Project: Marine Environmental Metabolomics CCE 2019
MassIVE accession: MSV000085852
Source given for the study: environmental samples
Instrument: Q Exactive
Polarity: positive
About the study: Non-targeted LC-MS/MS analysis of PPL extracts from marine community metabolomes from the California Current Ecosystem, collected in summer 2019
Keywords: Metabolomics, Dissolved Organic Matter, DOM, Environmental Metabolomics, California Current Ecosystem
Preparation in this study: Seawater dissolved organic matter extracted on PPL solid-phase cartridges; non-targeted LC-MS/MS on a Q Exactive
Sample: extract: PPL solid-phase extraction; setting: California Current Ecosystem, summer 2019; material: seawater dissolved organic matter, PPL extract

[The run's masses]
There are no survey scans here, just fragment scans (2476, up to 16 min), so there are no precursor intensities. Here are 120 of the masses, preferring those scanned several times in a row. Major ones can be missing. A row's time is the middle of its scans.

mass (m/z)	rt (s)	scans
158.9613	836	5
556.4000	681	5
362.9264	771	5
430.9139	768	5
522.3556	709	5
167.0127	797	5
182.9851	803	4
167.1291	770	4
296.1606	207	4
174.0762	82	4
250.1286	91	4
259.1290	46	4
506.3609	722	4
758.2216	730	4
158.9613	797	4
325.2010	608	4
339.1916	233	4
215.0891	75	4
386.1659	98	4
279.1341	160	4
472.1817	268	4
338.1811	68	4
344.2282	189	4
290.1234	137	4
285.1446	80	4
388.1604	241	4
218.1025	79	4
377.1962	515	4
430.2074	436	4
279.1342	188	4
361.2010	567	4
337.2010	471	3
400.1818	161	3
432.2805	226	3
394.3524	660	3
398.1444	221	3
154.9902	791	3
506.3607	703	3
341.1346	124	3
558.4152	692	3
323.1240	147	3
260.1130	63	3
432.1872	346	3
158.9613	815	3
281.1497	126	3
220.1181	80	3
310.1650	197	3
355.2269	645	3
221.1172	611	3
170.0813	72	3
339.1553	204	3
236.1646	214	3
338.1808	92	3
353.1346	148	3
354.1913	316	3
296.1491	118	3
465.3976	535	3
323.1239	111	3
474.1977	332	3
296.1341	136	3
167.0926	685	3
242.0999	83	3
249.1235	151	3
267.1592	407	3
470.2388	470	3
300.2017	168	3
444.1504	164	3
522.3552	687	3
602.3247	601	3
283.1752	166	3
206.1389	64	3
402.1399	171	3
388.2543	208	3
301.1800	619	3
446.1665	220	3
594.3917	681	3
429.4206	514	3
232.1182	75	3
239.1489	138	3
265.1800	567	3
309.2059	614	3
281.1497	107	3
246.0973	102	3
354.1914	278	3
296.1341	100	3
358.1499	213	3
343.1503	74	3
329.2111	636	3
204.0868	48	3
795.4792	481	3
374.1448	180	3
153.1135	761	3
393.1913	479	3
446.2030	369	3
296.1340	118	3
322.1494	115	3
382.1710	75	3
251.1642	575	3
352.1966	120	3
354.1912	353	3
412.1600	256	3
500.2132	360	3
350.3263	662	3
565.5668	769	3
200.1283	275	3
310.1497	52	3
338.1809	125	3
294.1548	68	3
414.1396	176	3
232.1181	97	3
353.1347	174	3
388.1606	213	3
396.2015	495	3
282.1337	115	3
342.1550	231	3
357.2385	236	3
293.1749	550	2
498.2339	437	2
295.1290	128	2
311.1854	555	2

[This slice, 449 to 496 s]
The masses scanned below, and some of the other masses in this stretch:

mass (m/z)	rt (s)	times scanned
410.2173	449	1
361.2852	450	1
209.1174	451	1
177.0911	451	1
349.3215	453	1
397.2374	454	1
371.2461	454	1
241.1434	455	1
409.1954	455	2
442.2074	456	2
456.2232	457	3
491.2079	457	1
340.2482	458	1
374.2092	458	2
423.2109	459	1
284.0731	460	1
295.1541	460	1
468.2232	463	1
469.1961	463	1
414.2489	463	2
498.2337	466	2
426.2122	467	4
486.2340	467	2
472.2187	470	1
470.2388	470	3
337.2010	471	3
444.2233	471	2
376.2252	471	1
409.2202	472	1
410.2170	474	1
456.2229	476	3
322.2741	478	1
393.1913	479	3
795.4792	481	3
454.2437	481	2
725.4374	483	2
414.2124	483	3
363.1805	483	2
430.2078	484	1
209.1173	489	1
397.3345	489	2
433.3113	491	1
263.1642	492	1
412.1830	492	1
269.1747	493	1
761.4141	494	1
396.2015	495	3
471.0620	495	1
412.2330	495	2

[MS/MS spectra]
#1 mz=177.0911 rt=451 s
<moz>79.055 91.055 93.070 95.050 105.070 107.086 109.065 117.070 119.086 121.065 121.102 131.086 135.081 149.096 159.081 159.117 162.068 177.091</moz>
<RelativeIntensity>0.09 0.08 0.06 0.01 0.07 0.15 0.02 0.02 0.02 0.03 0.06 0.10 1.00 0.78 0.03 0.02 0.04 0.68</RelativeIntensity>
The ion is C11H13O2+.
Peaks:
  79.055 = C6H7+ (loss of C5H6O2)
  91.055 = C7H7+ (loss of C4H6O2)
  93.070 = C7H9+ (loss of C4H4O2)
  105.070 = C8H9+ (loss of C3H4O2)
  107.086 = C8H11+ (loss of C3H2O2)
  121.102 = C9H13+ (loss of C2O2)
  131.086 = C10H11+ (loss of CH2O2)
  135.081 = C9H11O+ (loss of C2H2O)
  149.096 = C10H13O+ (loss of CO)
  177.091 = precursor

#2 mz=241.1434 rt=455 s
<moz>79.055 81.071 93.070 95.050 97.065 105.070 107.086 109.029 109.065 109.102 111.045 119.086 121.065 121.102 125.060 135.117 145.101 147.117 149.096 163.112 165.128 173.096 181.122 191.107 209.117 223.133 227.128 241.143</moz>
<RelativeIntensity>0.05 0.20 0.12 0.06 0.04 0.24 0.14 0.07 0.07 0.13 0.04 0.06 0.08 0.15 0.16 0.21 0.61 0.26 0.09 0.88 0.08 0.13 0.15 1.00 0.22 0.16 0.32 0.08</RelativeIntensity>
C13H21O4+; most likely C13H20O4 as [M+H]+. No structure assigned.
Peaks:
  79.055 = C6H7+
  81.071 = C6H9+
  93.070 = C7H9+
  95.050 = C6H7O+
  97.065 = C6H9O+
  105.070 = C8H9+
  107.086 = C8H11+
  109.029 = C6H5O2+
  109.065 = C7H9O+
  109.102 = C8H13+
  111.045 = C6H7O2+
  119.086 = C9H11+
  121.065 = C8H9O+
  121.102 = C9H13+
  125.060 = C7H9O2+
  135.117 = C10H15+
  147.117 = C11H15+ (loss of C2H6O4)
  149.096 = C10H13O+ (loss of C3H8O3)
  163.112 = C11H15O+ (loss of C2H6O3)
  165.128 = C11H17O+ (loss of C2H4O3)
  173.096 = C12H13O+
  181.122 = C11H17O2+ (loss of C2H4O2)
  191.107 = C12H15O2+
  209.117 = C12H17O3+ (loss of CH4O)
  223.133 = C13H19O3+ (loss of H2O)
  227.128 = C12H19O4+ (loss of CH2)
  241.143 = precursor
Structure candidates for C13H20O4 [M+H]+, most likely first:
  methyl 7-(3-hydroxy-5-oxocyclopenten-1-yl)heptanoate, COC(=O)CCCCCCC1=CC(O)CC1=O (18%)
  methyl 7-(3-oxo-6-oxabicyclo[3.1.0]hexan-2-yl)heptanoate, COC(=O)CCCCCCC1C(=O)CC2OC21 (3%)
  other (79%)

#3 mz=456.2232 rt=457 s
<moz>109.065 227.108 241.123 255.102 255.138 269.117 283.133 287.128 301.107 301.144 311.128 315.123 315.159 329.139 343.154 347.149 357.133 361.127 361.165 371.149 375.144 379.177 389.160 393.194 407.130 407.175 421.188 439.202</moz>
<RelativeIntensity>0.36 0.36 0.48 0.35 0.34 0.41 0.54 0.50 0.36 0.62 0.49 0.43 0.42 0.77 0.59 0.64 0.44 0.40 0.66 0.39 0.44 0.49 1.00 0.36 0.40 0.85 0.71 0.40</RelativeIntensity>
C22H34NO9+; most likely C22H30O9 as [M+NH4]+. No structure assigned.
Peaks:
  109.065 = C7H9O+
  227.108 = C15H15O2+
  241.123 = C16H17O2+
  311.128 = C19H19O4+
  315.159 = C19H23O4+
  329.139 = C19H21O5+
  343.154 = C20H23O5+
  347.149 = C19H23O6+
  357.133 = C20H21O6+
  361.165 = C20H25O6+
  371.149 = C21H23O6+
  375.144 = C20H23O7+
  379.177 = C20H27O7+ (loss of C2H7NO2)
  389.160 = C21H25O7+
  421.188 = C22H29O8+ (loss of H2O + NH3)

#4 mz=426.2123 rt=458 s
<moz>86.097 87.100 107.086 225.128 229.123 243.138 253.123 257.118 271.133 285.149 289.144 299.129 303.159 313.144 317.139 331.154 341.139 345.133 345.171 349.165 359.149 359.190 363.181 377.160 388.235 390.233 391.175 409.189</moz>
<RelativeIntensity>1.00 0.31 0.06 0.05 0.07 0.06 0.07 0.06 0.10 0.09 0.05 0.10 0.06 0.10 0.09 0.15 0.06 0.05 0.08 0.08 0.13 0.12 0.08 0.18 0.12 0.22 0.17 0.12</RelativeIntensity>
The ion is C21H32NO8+.
Peaks:
  107.086 = C8H11+
  225.128 = C16H17O+
  229.123 = C15H17O2+
  243.138 = C16H19O2+
  285.149 = C18H21O3+
  289.144 = C17H21O4+
  299.129 = C18H19O4+
  303.159 = C18H23O4+
  313.144 = C19H21O4+
  317.139 = C18H21O5+
  331.154 = C19H23O5+
  341.139 = C20H21O5+
  345.171 = C20H25O5+
  349.165 = C19H25O6+ (loss of C2H7NO2)
  359.149 = C20H23O6+
  363.181 = C20H27O6+ (loss of CH5NO2)
  377.160 = C20H25O7+
  391.175 = C21H27O7+ (loss of H2O + NH3)

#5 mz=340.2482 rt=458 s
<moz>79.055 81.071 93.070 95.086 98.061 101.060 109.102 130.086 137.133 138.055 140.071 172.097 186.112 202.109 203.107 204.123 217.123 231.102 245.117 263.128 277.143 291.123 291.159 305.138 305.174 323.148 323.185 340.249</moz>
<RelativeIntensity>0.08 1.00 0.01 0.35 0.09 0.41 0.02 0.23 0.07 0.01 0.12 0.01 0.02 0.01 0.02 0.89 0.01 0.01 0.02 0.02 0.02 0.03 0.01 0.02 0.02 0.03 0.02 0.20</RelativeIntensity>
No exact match. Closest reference: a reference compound, CC(C)=CCCC(C)=CCN1CCCC1C(=O)O ([M+H]+ 252.1958), shifted by +88.0524 (+C4H8O2). Formula C19H33NO4, [M+H]+. The link is tentative.
Peaks:
  79.055 = C6H7+
  81.071 = C6H9+
  95.086 = C7H11+
  109.102 = C8H13+
  137.133 = C10H17+
  202.109 = C9H16NO4+
  204.123 = C9H18NO4+
  340.249 = precursor

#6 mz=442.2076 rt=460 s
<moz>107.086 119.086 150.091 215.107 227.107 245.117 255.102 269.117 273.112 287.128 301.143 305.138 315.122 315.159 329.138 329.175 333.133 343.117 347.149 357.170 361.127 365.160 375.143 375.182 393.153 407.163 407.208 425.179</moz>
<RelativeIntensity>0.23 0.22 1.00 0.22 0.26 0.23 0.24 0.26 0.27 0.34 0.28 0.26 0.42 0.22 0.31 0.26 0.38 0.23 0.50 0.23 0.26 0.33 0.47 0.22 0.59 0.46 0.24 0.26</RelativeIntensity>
The ion is C21H32NO9+.
Peaks:
  107.086 = C8H11+
  119.086 = C9H11+
  150.091 = C9H12NO+
  215.107 = C14H15O2+
  227.107 = C15H15O2+
  245.117 = C15H17O3+
  301.143 = C18H21O4+
  315.159 = C19H23O4+
  329.175 = C20H25O4+
  343.117 = C19H19O6+
  365.160 = C19H25O7+ (loss of C2H7NO2)

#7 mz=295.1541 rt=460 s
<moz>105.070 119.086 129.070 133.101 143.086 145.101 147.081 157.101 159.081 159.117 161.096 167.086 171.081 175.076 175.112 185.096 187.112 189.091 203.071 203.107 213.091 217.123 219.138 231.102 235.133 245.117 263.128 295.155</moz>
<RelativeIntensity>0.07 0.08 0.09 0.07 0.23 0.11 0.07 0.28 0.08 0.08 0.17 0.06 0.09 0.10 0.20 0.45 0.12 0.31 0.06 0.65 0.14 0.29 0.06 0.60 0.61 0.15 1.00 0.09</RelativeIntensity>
C16H23O5+; most likely C16H22O5 as [M+H]+. No structure assigned.
Peaks:
  105.070 = C8H9+
  119.086 = C9H11+
  129.070 = C10H9+
  133.101 = C10H13+
  143.086 = C11H11+
  147.081 = C10H11O+
  157.101 = C12H13+
  159.081 = C11H11O+
  159.117 = C12H15+
  161.096 = C11H13O+
  167.086 = C13H11+
  175.076 = C11H11O2+
  175.112 = C12H15O+
  185.096 = C13H13O+
  187.112 = C13H15O+
  189.091 = C12H13O2+
  203.107 = C13H15O2+ (loss of C3H8O3)
  213.091 = C14H13O2+
  217.123 = C14H17O2+ (loss of C2H6O3)
  219.138 = C14H19O2+ (loss of C2H4O3)
  231.102 = C14H15O3+
  235.133 = C14H19O3+ (loss of C2H4O2)
  245.117 = C15H17O3+
  263.128 = C15H19O4+ (loss of CH4O)
  295.155 = precursor

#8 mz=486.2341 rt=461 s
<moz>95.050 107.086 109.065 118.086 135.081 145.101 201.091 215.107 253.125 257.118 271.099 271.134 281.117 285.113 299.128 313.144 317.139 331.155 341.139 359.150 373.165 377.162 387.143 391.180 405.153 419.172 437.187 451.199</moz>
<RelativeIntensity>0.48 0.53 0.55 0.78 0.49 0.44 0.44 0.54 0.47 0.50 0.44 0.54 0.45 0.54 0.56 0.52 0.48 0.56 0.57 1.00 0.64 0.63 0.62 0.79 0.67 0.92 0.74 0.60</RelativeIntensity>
The ion is C23H36NO10+.
Peaks:
  95.050 = C6H7O+
  107.086 = C8H11+
  109.065 = C7H9O+
  135.081 = C9H11O+
  201.091 = C13H13O2+
  215.107 = C14H15O2+
  257.118 = C16H17O3+
  341.139 = C20H21O5+
  359.150 = C20H23O6+
  373.165 = C21H25O6+
  377.162 = C20H25O7+
  419.172 = C22H27O8+

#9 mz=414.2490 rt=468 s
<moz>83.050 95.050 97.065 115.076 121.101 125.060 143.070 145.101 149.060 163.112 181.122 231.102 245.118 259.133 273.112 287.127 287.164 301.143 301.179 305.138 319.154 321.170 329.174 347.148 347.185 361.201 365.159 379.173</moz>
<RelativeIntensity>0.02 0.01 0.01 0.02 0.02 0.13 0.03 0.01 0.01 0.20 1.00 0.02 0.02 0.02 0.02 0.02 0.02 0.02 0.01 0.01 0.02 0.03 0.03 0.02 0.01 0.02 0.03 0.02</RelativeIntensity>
C21H36NO7+; most likely C21H32O7 as [M+NH4]+. No structure assigned.
Peaks:
  125.060 = C7H9O2+
  163.112 = C11H15O+
  181.122 = C11H17O2+

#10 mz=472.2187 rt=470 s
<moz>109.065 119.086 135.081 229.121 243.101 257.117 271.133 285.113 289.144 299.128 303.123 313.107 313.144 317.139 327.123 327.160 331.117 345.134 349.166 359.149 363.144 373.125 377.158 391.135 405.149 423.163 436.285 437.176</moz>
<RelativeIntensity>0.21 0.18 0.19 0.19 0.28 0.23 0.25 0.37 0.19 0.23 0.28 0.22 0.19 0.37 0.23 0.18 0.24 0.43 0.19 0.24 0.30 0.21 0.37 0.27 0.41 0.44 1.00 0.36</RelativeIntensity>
C22H34NO10+; most likely C22H30O10 as [M+NH4]+. No structure assigned.

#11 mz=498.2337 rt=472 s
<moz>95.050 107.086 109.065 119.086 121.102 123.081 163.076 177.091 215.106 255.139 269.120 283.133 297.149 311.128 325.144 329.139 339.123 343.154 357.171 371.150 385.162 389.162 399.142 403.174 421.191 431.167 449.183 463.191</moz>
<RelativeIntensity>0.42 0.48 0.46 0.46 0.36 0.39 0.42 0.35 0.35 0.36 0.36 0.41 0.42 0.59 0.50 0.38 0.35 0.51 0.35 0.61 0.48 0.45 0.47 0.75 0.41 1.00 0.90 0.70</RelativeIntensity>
The ion is C24H36NO10+.
Peaks:
  95.050 = C6H7O+
  107.086 = C8H11+
  109.065 = C7H9O+
  119.086 = C9H11+
  121.102 = C9H13+
  123.081 = C8H11O+
  163.076 = C10H11O2+
  177.091 = C11H13O2+
  255.139 = C17H19O2+
  269.120 = C20H15N+•
  357.171 = C21H25O5+
  371.150 = C21H23O6+
  389.162 = C21H25O7+
  449.183 = C23H29O9+

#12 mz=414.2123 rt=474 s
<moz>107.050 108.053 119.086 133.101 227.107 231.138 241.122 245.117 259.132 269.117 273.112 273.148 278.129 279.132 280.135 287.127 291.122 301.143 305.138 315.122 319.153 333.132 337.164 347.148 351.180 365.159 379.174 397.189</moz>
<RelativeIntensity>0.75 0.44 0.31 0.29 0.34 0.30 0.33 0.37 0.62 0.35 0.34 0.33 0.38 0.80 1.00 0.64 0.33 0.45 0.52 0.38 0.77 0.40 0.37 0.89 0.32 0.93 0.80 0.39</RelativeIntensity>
The ion is C20H32NO8+. A better scan would help confirm this.

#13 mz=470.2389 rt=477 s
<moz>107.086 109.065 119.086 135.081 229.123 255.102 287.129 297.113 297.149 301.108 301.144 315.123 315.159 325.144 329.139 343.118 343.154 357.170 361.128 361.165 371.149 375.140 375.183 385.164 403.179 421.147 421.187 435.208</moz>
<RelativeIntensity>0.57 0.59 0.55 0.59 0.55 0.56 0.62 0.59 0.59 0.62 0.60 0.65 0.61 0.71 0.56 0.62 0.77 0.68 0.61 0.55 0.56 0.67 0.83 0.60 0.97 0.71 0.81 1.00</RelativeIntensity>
C23H36NO9+; most likely C23H32O9 as [M+NH4]+. No structure assigned.

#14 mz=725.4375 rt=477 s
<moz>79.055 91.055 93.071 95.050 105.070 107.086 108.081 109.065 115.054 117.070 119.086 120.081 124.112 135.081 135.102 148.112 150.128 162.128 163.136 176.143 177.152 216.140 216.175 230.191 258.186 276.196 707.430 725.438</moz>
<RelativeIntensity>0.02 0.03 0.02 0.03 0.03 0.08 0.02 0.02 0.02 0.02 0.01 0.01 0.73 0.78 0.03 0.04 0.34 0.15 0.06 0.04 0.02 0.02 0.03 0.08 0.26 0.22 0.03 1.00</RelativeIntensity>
Tentative formulas, best first: C41H61N2O9+, score 0.57. The first would be C41H60N2O9 as [M+H]+. If C41H61N2O9+: peaks explained: 276.196 C17H26NO2+, 258.186 C17H24NO+, 230.191 C16H24N+, 216.175 C15H22N+, 176.143 C12H18N+, 162.128 C11H16N+, 150.128 C10H16N+, 148.112 C10H14N+, 135.081 C9H11O+, 124.112 C8H14N+, 107.086 C8H11+, 91.055 C7H7+.

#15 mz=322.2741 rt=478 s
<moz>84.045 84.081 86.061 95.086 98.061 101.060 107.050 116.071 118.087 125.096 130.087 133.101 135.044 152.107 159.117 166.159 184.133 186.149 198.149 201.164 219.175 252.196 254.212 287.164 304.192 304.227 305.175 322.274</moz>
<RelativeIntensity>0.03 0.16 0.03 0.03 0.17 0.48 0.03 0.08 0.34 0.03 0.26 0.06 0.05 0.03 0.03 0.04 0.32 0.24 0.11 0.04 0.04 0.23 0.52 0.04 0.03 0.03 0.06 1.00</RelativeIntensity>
C20H36NO2+; most likely C20H35NO2 as [M+H]+. No structure assigned.
Peaks:
  84.045 = C4H6NO+
  84.081 = C5H10N+
  86.061 = C4H8NO+
  95.086 = C7H11+
  98.061 = C5H8NO+
  101.060 = C5H9O2+
  107.050 = C7H7O+
  116.071 = C5H10NO2+
  118.087 = C5H12NO2+
  125.096 = C8H13O+
  130.087 = C6H12NO2+
  133.101 = C10H13+
  135.044 = C8H7O2+
  152.107 = C9H14NO+
  159.117 = C12H15+
  166.159 = C11H20N+
  184.133 = C10H18NO2+
  186.149 = C10H20NO2+
  198.149 = C11H20NO2+
  219.175 = C15H23O+
  252.196 = C15H26NO2+ (loss of C5H10)
  254.212 = C15H28NO2+ (loss of C5H8)
  322.274 = precursor

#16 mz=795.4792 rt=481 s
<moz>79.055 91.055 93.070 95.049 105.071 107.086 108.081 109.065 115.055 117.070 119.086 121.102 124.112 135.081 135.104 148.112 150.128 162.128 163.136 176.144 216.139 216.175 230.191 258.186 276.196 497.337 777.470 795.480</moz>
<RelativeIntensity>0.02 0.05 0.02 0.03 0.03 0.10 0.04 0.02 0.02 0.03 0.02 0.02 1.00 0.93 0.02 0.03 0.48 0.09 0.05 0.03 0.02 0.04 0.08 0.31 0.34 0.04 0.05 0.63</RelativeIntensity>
By mass alone: 162.128 C11H16N+, 150.128 C10H16N+, 135.081 C9H11O+, 124.112 C8H14N+, 107.086 C8H11+.

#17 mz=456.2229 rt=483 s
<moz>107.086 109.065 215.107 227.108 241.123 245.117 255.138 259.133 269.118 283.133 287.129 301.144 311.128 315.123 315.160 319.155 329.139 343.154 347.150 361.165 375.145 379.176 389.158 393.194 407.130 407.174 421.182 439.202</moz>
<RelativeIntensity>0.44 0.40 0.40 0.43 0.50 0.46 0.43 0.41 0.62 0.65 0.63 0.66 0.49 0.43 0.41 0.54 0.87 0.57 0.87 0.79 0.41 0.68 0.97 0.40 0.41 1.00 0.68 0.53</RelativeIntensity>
C22H34NO9+; most likely C22H30O9 as [M+NH4]+. No structure assigned.
Peaks:
  107.086 = C8H11+
  109.065 = C7H9O+
  215.107 = C14H15O2+
  227.108 = C15H15O2+
  241.123 = C16H17O2+
  259.133 = C16H19O3+
  311.128 = C19H19O4+
  315.160 = C19H23O4+
  319.155 = C18H23O5+
  329.139 = C19H21O5+
  343.154 = C20H23O5+
  347.150 = C19H23O6+
  361.165 = C20H25O6+
  375.145 = C20H23O7+
  379.176 = C20H27O7+ (loss of C2H7NO2)

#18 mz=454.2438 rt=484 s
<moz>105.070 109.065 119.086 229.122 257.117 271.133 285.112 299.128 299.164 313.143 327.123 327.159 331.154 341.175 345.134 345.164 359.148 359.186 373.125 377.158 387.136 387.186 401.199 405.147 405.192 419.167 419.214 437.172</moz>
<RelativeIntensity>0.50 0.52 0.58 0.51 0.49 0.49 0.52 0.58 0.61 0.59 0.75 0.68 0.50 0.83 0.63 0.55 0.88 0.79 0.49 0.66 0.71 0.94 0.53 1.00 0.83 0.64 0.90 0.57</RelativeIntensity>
C23H36NO8+; most likely C23H32O8 as [M+NH4]+. No structure assigned.

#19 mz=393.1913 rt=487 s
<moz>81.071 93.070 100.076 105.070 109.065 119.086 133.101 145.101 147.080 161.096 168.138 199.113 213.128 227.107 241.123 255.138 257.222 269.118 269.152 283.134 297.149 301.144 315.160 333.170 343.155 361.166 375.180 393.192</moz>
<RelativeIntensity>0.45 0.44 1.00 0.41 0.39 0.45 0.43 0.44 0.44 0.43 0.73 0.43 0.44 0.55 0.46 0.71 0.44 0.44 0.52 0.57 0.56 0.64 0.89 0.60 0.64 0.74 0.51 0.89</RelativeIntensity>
Best ion formula, uncertain: C21H29O7+.
Peaks:
  81.071 = C6H9+
  93.070 = C7H9+
  105.070 = C8H9+
  109.065 = C7H9O+
  119.086 = C9H11+
  133.101 = C10H13+
  147.080 = C10H11O+
  161.096 = C11H13O+
  199.113 = C14H15O+
  213.128 = C15H17O+
  227.107 = C15H15O2+
  241.123 = C16H17O2+
  255.138 = C17H19O2+
  283.134 = C18H19O3+
  297.149 = C19H21O3+
  301.144 = C18H21O4+ (loss of C3H8O3)
  315.160 = C19H23O4+ (loss of C2H6O3)
  333.170 = C19H25O5+ (loss of C2H4O2)
  343.155 = C20H23O5+
  361.166 = C20H25O6+ (loss of CH4O)
  393.192 = precursor

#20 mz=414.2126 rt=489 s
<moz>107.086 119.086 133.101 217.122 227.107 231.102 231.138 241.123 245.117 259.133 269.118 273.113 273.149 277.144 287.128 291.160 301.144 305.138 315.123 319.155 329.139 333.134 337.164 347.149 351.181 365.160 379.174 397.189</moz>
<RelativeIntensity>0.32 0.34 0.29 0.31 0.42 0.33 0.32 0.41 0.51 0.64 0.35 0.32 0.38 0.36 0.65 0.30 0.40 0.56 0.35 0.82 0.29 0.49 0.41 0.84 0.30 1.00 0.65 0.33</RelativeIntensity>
C20H32NO8+; most likely C20H28O8 as [M+NH4]+. No structure assigned.
Peaks:
  107.086 = C8H11+
  119.086 = C9H11+
  133.101 = C10H13+
  217.122 = C14H17O2+
  227.107 = C15H15O2+
  231.138 = C15H19O2+
  269.118 = C17H17O3+
  273.149 = C17H21O3+
  277.144 = C16H21O4+
  287.128 = C17H19O4+
  291.160 = C17H23O4+
  301.144 = C18H21O4+
  305.138 = C17H21O5+
  315.123 = C18H19O5+
  319.155 = C18H23O5+
  329.139 = C19H21O5+
  333.134 = C18H21O6+
  337.164 = C18H25O6+ (loss of C2H7NO2)
  347.149 = C19H23O6+
  351.181 = C19H27O6+ (loss of CH5NO2)
  365.160 = C19H25O7+

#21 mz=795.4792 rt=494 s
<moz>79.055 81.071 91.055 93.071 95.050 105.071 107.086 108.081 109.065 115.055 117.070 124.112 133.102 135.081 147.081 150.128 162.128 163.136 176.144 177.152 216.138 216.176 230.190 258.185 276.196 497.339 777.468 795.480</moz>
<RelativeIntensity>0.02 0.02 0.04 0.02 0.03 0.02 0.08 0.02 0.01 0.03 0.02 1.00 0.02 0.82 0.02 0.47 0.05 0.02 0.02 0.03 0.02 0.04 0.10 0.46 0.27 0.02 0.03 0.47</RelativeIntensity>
By mass alone: 150.128 C10H16N+, 135.081 C9H11O+, 124.112 C8H14N+, 107.086 C8H11+.

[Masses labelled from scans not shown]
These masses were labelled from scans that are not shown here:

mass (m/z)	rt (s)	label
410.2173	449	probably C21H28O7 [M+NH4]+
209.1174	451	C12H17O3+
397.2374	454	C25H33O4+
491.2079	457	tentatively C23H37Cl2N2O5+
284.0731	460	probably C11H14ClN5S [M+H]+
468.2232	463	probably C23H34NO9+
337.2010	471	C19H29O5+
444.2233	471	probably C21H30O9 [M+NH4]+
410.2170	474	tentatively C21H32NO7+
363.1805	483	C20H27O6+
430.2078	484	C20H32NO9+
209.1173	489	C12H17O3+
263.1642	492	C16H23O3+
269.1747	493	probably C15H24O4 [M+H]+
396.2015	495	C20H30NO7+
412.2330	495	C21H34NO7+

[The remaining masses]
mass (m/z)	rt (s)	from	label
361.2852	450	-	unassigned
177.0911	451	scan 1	C11H13O2+
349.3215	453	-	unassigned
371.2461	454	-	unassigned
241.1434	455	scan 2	probably C13H20O4 [M+H]+
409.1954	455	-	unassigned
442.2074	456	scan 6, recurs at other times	C21H32NO9+ (perhaps background, or a peak's tail)
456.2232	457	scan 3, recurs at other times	probably C22H30O9 [M+NH4]+ (perhaps background, or a peak's tail)
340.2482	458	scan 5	probably C19H33NO4 [M+H]+
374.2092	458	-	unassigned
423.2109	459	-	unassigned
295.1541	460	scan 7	probably C16H22O5 [M+H]+
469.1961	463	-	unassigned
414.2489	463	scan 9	probably C21H32O7 [M+NH4]+
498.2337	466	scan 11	C24H36NO10+
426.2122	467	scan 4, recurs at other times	C21H32NO8+ (perhaps background, or a peak's tail)
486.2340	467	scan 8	C23H36NO10+
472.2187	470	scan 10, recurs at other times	probably C22H30O10 [M+NH4]+ (perhaps background, or a peak's tail)
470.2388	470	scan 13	probably C23H32O9 [M+NH4]+
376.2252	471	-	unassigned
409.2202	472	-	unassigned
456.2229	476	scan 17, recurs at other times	probably C22H30O9 [M+NH4]+ (perhaps background, or a peak's tail)
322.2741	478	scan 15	probably C20H35NO2 [M+H]+
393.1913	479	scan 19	tentatively C21H29O7+
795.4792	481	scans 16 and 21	unassigned
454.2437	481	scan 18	probably C23H32O8 [M+NH4]+
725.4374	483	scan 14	unassigned
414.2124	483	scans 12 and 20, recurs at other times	probably C20H28O8 [M+NH4]+ (perhaps background, or a peak's tail)
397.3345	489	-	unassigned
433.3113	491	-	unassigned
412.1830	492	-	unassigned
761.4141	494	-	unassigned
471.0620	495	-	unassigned